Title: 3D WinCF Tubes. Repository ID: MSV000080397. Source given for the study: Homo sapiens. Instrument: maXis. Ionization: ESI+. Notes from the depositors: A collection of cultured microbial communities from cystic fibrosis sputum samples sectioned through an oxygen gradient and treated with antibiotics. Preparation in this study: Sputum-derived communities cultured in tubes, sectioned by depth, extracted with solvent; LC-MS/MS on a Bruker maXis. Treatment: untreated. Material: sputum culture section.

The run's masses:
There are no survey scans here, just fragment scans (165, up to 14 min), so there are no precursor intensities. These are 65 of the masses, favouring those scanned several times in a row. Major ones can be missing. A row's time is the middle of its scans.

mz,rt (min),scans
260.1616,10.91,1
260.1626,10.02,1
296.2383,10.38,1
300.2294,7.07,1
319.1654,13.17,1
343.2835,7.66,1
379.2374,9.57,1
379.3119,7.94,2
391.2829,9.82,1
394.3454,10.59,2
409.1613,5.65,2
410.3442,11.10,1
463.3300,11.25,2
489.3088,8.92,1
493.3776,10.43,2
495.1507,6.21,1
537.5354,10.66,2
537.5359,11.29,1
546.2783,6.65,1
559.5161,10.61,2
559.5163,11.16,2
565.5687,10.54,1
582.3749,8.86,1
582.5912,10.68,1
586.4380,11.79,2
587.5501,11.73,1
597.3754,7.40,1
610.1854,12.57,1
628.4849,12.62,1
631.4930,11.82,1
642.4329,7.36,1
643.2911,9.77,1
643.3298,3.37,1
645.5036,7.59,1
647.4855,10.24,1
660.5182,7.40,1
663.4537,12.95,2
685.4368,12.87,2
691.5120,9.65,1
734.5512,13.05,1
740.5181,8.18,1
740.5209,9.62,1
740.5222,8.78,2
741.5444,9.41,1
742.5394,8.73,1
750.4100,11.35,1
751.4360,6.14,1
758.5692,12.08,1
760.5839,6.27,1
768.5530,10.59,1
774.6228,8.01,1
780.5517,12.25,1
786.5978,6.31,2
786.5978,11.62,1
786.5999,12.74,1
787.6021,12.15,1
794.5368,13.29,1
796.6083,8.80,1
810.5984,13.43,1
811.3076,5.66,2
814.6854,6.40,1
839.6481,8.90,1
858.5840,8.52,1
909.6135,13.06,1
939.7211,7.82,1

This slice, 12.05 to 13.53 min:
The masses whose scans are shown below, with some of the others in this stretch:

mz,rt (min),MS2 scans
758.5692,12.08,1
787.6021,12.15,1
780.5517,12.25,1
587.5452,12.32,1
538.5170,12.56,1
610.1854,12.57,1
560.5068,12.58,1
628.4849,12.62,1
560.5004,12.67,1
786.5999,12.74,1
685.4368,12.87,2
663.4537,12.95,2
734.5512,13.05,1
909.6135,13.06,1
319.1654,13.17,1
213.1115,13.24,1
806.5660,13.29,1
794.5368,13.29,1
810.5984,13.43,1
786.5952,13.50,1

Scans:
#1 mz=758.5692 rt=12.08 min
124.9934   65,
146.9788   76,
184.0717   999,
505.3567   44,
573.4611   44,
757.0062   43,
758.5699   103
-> Ion C42H81NO8P+, likely [M+H]+ of C42H80NO8P; structure open. Class: Glycerophospholipids.

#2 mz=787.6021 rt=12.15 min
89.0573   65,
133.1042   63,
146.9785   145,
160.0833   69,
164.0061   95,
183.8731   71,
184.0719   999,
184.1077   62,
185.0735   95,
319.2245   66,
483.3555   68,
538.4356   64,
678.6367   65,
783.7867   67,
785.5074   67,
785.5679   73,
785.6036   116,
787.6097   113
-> Ion formula probably C43H84N2O8P+.

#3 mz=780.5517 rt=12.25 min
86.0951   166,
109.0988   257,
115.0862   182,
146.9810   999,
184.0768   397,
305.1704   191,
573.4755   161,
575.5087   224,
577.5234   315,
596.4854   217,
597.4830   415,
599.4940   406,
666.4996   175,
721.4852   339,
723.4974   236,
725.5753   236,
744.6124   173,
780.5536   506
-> Fragment formulas: 723.4974 C39H73NaO8P+, 305.1704 C16H26NaO4+, 146.9810 C2H5NaO4P+, 86.0951 C5H12N+. Probably PC 34:2, C42H80NO8P, as [M+Na]+.

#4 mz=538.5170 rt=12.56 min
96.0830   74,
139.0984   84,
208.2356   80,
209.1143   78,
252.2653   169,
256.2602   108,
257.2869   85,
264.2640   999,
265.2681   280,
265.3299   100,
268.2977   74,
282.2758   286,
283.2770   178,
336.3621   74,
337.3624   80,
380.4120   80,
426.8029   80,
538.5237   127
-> Fragments: 336.3621 C23H46N+, 282.2758 C18H36NO+, 268.2977 C18H38N+. The ion is C34H68NO3+. Some main peaks are unassigned, so the spectrum may be mixed.

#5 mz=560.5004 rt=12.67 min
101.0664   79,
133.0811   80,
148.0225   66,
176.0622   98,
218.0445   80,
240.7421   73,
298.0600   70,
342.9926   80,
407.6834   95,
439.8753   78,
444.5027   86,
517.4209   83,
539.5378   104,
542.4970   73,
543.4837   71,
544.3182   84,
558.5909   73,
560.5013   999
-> The ion is C34H67NNaO3+. This ion alone may not settle the call.

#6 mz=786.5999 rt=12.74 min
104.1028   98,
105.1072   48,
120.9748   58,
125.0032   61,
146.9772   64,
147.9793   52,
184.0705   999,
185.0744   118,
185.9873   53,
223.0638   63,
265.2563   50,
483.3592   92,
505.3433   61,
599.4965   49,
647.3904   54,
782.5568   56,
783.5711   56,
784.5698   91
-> Peaks explained: 483.3592 C28H52O4P+, 147.9793 C3H3NO4P+. The ion is C44H85NO8P+.

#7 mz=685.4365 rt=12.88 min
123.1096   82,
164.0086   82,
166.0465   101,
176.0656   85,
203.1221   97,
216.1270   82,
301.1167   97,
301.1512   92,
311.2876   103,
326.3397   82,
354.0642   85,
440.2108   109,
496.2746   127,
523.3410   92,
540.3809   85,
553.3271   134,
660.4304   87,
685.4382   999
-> The ion is C42H63NaO4P+. This ion alone may not settle the call.

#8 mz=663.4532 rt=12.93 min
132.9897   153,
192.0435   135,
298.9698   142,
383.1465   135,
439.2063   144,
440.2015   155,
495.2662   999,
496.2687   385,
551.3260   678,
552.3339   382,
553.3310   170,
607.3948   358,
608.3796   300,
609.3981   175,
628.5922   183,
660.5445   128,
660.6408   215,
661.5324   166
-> Fragments: 551.3260 C34H48O4P+, 495.2662 C30H40O4P+. Ion C42H64O4P+, likely [M+H]+ of C42H63O4P; structure open.

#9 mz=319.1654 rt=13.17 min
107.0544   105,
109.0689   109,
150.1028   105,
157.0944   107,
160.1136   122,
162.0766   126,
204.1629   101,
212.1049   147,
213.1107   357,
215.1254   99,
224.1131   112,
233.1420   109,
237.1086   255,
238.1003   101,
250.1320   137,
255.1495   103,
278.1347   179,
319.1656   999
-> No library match. No confident formula. Precursor loses CH2O2 + H2O to 255.1495.

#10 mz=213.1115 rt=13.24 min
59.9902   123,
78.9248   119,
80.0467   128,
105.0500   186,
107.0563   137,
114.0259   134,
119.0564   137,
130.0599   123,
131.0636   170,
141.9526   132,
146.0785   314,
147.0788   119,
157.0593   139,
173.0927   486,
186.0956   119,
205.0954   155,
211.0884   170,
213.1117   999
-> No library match. No confident formula.

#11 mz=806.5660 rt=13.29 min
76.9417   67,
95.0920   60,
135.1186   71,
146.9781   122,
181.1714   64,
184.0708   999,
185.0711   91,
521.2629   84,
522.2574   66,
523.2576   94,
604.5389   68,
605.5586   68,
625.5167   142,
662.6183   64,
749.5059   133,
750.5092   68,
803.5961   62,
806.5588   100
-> Peaks explained: 750.5092 C42H73NO8P+, 749.5059 C43H74O8P+, 522.2574 C27H41NO7P+, 521.2629 C28H42O7P+. Ion formula probably C46H81NO8P+.

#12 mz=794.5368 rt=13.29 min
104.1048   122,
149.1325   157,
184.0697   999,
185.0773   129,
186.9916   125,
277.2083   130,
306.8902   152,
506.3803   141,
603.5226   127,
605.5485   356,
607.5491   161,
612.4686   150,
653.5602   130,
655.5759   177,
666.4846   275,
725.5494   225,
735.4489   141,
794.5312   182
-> Ion formula probably C42H78NNaO9P+. This ion alone may not settle the call.

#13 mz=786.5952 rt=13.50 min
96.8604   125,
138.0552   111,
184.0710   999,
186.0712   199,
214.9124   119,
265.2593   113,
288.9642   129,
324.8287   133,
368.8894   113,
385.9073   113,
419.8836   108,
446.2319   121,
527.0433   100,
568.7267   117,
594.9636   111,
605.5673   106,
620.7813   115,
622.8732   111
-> The ion is C44H85NO8P+. This scan alone may not settle the call. Some main peaks are unassigned, so the spectrum may be mixed.

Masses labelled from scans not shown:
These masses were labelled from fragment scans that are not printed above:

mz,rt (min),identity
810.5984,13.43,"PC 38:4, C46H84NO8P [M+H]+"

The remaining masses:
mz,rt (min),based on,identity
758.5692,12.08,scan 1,probably C42H80NO8P [M+H]+
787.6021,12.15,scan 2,tentatively C43H84N2O8P+
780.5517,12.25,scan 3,"likely PC 34:2, C42H80NO8P [M+Na]+"
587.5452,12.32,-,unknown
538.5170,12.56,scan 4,probably C34H68NO3+ (the spectrum may be mixed)
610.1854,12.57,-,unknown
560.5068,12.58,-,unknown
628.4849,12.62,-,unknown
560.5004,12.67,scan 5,probably C34H67NNaO3+
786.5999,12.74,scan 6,probably C44H85NO8P+
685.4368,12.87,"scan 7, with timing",probably [M+Na]+ of the molecule that gives 663.4537 (C42H63O4P)
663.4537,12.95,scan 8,probably C42H63O4P [M+H]+
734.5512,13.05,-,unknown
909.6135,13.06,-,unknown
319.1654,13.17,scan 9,unknown
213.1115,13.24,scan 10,unknown
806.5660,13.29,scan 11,tentatively C46H81NO8P+
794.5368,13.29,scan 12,tentatively C42H78NNaO9P+
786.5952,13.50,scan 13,probably C44H85NO8P+ (the spectrum may be mixed)

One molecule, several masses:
- At 12.95 min, 2 masses probably come from one molecule, C42H63O4P: 663.4537 [M+H]+ and 685.4368 [M+Na]+.